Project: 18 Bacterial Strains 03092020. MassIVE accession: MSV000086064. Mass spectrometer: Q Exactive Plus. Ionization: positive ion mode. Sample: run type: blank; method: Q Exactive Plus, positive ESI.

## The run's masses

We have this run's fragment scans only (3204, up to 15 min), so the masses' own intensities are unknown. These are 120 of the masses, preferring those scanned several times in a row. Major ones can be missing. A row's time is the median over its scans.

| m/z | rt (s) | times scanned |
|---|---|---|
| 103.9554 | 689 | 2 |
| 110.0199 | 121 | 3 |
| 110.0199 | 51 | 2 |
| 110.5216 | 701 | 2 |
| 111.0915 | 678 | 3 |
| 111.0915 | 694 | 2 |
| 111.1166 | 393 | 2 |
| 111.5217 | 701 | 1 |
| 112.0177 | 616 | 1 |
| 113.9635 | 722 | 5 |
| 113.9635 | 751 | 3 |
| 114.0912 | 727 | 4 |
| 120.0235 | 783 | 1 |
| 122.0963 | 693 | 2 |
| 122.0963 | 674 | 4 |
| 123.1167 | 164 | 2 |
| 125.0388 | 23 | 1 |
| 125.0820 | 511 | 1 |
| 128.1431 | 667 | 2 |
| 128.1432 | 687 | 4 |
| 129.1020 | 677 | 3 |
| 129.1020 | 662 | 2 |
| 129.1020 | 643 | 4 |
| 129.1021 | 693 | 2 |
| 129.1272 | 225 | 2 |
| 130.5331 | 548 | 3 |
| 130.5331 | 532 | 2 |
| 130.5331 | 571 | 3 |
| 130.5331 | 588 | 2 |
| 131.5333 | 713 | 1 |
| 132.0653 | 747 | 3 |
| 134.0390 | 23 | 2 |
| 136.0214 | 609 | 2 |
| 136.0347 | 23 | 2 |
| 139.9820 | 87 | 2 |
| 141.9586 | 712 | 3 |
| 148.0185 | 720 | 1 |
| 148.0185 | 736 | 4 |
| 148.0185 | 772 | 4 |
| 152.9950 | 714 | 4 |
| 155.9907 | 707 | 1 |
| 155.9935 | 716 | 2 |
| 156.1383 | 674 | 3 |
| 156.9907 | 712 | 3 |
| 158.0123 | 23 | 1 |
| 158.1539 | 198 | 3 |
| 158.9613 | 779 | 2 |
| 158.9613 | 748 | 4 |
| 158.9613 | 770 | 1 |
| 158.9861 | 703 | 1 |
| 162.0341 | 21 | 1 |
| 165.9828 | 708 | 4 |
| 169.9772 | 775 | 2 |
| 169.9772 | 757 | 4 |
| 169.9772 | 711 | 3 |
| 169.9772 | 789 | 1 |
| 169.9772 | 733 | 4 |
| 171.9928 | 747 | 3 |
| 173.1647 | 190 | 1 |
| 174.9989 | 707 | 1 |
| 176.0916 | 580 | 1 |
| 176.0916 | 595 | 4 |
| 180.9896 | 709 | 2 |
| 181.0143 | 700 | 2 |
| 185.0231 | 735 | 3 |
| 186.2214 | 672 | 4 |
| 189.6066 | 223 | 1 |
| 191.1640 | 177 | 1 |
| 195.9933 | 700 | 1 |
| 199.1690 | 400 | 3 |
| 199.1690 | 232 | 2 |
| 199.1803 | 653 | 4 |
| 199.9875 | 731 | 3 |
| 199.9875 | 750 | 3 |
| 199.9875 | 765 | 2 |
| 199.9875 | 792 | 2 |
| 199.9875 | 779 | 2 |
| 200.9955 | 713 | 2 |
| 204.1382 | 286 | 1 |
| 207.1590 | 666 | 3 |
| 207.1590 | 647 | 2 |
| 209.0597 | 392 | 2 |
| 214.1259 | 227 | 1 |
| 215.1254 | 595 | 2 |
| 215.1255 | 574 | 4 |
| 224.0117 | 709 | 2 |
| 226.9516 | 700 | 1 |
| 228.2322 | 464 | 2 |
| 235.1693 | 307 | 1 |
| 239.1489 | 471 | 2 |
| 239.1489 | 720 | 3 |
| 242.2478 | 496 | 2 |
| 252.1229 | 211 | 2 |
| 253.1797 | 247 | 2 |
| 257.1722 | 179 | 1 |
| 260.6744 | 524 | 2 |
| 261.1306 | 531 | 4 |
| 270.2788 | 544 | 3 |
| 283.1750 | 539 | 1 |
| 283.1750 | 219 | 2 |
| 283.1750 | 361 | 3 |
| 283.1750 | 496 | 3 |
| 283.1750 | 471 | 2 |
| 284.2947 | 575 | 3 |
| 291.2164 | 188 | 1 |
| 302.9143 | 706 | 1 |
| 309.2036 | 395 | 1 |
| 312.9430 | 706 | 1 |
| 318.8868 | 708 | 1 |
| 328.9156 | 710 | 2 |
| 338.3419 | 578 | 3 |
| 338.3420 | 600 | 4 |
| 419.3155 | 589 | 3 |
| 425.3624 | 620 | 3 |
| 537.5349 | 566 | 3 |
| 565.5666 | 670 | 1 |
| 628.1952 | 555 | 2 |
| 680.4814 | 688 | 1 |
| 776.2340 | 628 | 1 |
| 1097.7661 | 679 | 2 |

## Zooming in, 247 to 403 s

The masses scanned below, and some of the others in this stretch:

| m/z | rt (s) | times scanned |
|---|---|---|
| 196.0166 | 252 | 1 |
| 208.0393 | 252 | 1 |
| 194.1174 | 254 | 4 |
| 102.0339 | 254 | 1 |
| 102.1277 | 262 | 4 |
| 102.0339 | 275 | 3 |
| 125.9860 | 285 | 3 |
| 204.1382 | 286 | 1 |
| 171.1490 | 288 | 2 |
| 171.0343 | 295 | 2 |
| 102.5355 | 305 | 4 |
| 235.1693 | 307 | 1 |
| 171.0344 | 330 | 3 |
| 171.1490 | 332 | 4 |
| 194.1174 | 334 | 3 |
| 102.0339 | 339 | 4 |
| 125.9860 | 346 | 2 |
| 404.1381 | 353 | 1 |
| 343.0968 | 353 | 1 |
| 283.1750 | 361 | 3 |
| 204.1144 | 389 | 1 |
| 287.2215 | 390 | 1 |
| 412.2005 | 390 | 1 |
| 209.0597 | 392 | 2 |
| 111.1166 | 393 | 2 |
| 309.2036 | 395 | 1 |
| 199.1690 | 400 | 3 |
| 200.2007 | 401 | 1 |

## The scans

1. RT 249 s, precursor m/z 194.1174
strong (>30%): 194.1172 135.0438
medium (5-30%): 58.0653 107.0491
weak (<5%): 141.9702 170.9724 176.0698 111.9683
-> Tentatively (4-carboxyphenyl)methyl-trimethylazanium, C[N+](C)(C)Cc1ccc(C(=O)O)cc1 or a related isomer (C11H16NO2, [M]+).
Chance of each structure for C11H16NO2 [M]+: 0.35 (4-carboxyphenyl)methyl-trimethylazanium, C[N+](C)(C)Cc1ccc(C(=O)O)cc1 | 0.06 (3-carboxyphenyl)methyl-trimethylazanium, C[N+](C)(C)Cc1cccc(C(=O)O)c1 | 0.59 other
Peak assignments: 58.0653 C3H8N+ | 107.0491 C7H7O+ (C4H9NO lost) | 135.0438 C8H7O2+ (C3H9N lost) | 194.1172 C11H16NO2+ (precursor)

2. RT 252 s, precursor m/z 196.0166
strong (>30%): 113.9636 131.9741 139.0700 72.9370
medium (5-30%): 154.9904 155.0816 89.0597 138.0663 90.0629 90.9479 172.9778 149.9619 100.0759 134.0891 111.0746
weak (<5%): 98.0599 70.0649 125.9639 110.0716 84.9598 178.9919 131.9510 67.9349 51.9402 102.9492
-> Probably not a sample metabolite as such: iron adduct ion, FeC6H10N3O+.

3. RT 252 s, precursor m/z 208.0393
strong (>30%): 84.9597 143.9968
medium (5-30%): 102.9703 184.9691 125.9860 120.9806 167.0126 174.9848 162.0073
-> Probably not a sample metabolite as such: calcium adduct ion, CaC7H10N3O2+.

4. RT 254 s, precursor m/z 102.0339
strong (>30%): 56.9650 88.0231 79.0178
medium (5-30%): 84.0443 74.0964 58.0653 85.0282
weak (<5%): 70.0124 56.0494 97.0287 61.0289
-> No annotation.

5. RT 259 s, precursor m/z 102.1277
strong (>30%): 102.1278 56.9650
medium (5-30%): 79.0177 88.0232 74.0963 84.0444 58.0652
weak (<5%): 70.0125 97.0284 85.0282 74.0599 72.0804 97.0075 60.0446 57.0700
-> C6H16N+; most likely C6H15N as [M+H]+. No structure assigned.

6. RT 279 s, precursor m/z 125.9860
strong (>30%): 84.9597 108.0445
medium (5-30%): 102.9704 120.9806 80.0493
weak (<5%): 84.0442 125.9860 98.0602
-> Probably not a sample metabolite as such: calcium adduct ion, CaC3H4NO2+.

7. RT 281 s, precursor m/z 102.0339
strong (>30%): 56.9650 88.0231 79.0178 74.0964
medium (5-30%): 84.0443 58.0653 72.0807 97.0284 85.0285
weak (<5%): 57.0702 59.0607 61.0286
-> No annotation.

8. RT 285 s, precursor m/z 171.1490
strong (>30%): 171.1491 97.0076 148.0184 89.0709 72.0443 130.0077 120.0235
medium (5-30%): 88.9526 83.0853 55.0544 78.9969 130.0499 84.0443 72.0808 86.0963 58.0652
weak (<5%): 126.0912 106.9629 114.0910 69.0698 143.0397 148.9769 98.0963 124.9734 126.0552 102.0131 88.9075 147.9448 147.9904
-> C9H19N2O+; most likely C9H18N2O as [M+H]+. No structure assigned.

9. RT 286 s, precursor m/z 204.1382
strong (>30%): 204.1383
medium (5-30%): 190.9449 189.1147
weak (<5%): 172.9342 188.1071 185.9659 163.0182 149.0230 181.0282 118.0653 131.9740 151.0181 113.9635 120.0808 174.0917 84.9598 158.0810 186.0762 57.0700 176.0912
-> Best ion formula, uncertain: C13H18NO+.

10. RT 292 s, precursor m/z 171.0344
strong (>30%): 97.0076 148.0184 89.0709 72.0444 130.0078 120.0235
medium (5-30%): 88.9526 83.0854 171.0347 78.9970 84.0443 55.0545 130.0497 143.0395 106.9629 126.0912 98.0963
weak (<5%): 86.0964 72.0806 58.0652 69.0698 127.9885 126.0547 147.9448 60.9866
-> Low-mass fragments fit 84.0443 C4H6NO+.

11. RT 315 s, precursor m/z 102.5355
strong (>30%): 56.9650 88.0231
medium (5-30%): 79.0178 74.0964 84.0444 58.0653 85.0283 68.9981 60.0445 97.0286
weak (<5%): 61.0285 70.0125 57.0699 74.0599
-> No annotation.

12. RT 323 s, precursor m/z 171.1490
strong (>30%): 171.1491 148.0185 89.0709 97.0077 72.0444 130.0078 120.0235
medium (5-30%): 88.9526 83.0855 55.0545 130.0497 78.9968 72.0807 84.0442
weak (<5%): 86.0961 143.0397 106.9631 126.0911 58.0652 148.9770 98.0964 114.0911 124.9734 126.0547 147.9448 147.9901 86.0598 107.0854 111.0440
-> C9H19N2O+; most likely C9H18N2O as [M+H]+. No structure assigned.

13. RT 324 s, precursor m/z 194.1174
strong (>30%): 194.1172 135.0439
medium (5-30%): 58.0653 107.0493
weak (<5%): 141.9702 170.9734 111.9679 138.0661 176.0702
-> Tentatively (4-carboxyphenyl)methyl-trimethylazanium, C[N+](C)(C)Cc1ccc(C(=O)O)cc1 or a related isomer (C11H16NO2, [M]+).
Chance of each structure for C11H16NO2 [M]+: 0.34 (4-carboxyphenyl)methyl-trimethylazanium, C[N+](C)(C)Cc1ccc(C(=O)O)cc1 | 0.06 (3-carboxyphenyl)methyl-trimethylazanium, C[N+](C)(C)Cc1cccc(C(=O)O)c1 | 0.60 other
Peak assignments: 58.0653 C3H8N+ | 107.0493 C7H7O+ (C4H9NO lost) | 135.0439 C8H7O2+ (C3H9N lost) | 194.1172 C11H16NO2+ (precursor)

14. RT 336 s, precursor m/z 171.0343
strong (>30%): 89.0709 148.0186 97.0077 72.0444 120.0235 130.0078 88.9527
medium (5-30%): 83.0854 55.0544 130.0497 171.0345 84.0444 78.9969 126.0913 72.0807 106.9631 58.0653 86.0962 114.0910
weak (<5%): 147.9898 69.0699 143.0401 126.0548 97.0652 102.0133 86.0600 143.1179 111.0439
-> Low-mass fragments fit 84.0444 C4H6NO+.

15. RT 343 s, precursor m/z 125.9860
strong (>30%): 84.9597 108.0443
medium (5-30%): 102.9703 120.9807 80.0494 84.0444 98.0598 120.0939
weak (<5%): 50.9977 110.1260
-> Probably not a sample metabolite as such: calcium adduct ion, CaC3H4NO2+.

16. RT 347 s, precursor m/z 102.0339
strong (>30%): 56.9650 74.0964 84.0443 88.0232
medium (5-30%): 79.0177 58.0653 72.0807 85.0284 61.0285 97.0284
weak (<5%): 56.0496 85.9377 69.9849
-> Unknown.

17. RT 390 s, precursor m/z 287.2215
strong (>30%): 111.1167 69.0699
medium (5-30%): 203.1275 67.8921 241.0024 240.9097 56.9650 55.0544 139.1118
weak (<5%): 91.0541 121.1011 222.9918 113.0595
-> [M+H]+ of C16H30O4, probably 2,2,4-Trimethyl-1,3-pentadienol diisobutyrate, CC(C)C(=O)OCC(C)(C)C(OC(=O)C(C)C)C(C)C.
Chance of each structure for C16H30O4 [M+H]+: 0.88 2,2,4-Trimethyl-1,3-pentadienol diisobutyrate, CC(C)C(=O)OCC(C)(C)C(OC(=O)C(C)C)C(C)C | 0.12 other
Peak assignments: 55.0544 C4H7+ | 69.0699 C5H9+ | 91.0541 C7H7+ | 111.1167 C8H15+ | 139.1118 C9H15O+ | 203.1275 C10H19O4+ (C6H12 lost)

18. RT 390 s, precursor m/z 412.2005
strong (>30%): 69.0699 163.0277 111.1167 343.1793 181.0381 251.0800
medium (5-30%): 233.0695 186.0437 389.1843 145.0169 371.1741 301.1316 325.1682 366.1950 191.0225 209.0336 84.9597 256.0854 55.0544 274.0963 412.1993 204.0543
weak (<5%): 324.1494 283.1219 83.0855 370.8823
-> Neutral losses: CH2O2 to 366.1950. Low-mass fragments fit 111.1167 C8H15+, 69.0699 C5H9+, 55.0544 C4H7+.

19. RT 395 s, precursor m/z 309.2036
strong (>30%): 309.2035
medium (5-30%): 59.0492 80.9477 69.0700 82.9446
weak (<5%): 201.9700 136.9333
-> Comes out with scan 17, and the two masses fit one molecule, C16H30O4, as [M+H]+ there and [M+Na]+ here. The ion is then C16H30NaO4+.

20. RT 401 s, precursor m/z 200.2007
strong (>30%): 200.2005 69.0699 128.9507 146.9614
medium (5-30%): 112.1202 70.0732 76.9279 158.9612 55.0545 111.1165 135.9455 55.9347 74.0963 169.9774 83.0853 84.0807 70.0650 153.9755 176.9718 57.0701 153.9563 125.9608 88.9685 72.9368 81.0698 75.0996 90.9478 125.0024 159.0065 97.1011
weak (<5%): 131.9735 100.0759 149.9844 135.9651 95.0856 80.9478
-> Best ion formula, uncertain: C12H26NO+. This spectrum alone may not be enough to confirm it.

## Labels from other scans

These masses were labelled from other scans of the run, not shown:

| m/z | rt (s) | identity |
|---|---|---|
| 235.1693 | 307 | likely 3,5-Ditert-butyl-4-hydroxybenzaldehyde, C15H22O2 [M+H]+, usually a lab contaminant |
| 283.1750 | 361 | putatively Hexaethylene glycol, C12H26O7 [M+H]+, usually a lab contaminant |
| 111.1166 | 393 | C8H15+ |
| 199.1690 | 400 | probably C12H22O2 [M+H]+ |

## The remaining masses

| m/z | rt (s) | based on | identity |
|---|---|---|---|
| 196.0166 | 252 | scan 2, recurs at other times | probably an iron adduct ion (perhaps background, or a peak's tail) |
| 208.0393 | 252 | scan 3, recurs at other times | probably a calcium adduct ion (perhaps background, or a peak's tail) |
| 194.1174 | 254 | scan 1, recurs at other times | tentatively (4-carboxyphenyl)methyl-trimethylazanium or an isomer, C11H16NO2 [M]+, usually a lab contaminant (perhaps background, or a peak's tail) |
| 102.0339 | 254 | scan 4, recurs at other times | not assigned (perhaps background, or a peak's tail) |
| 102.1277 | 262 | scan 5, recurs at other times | probably C6H15N [M+H]+ (perhaps background, or a peak's tail) |
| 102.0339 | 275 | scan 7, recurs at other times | not assigned (perhaps background, or a peak's tail) |
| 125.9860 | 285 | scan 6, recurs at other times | probably a calcium adduct ion (perhaps background, or a peak's tail) |
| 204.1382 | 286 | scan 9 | tentatively C13H18NO+ |
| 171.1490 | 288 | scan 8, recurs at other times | probably C9H18N2O [M+H]+ (perhaps background, or a peak's tail) |
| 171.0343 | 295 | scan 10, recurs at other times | not assigned (perhaps background, or a peak's tail) |
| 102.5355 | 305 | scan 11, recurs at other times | not assigned (perhaps background, or a peak's tail) |
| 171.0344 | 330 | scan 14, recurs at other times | not assigned (perhaps background, or a peak's tail) |
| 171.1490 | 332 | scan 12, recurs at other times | probably C9H18N2O [M+H]+ (perhaps background, or a peak's tail) |
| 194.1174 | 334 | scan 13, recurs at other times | tentatively (4-carboxyphenyl)methyl-trimethylazanium or an isomer, C11H16NO2 [M]+, usually a lab contaminant (perhaps background, or a peak's tail) |
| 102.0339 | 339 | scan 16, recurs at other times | not assigned (perhaps background, or a peak's tail) |
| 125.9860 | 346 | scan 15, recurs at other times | probably a calcium adduct ion (perhaps background, or a peak's tail) |
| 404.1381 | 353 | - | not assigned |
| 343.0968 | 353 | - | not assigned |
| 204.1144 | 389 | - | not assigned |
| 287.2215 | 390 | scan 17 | likely 2,2,4-Trimethyl-1,3-pentadienol diisobutyrate, C16H30O4 [M+H]+, usually a lab contaminant |
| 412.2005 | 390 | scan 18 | not assigned |
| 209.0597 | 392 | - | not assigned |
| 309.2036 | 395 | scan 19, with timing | probably [M+Na]+ of the molecule that gives 287.2215 (C16H30O4), usually a lab contaminant |
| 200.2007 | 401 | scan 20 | tentatively C12H26NO+ |

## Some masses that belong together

- At 390 s, 2 masses probably come from one molecule, likely 2,2,4-Trimethyl-1,3-pentadienol diisobutyrate (C16H30O4), usually a lab contaminant: 287.2215 [M+H]+ and 309.2036 [M+Na]+.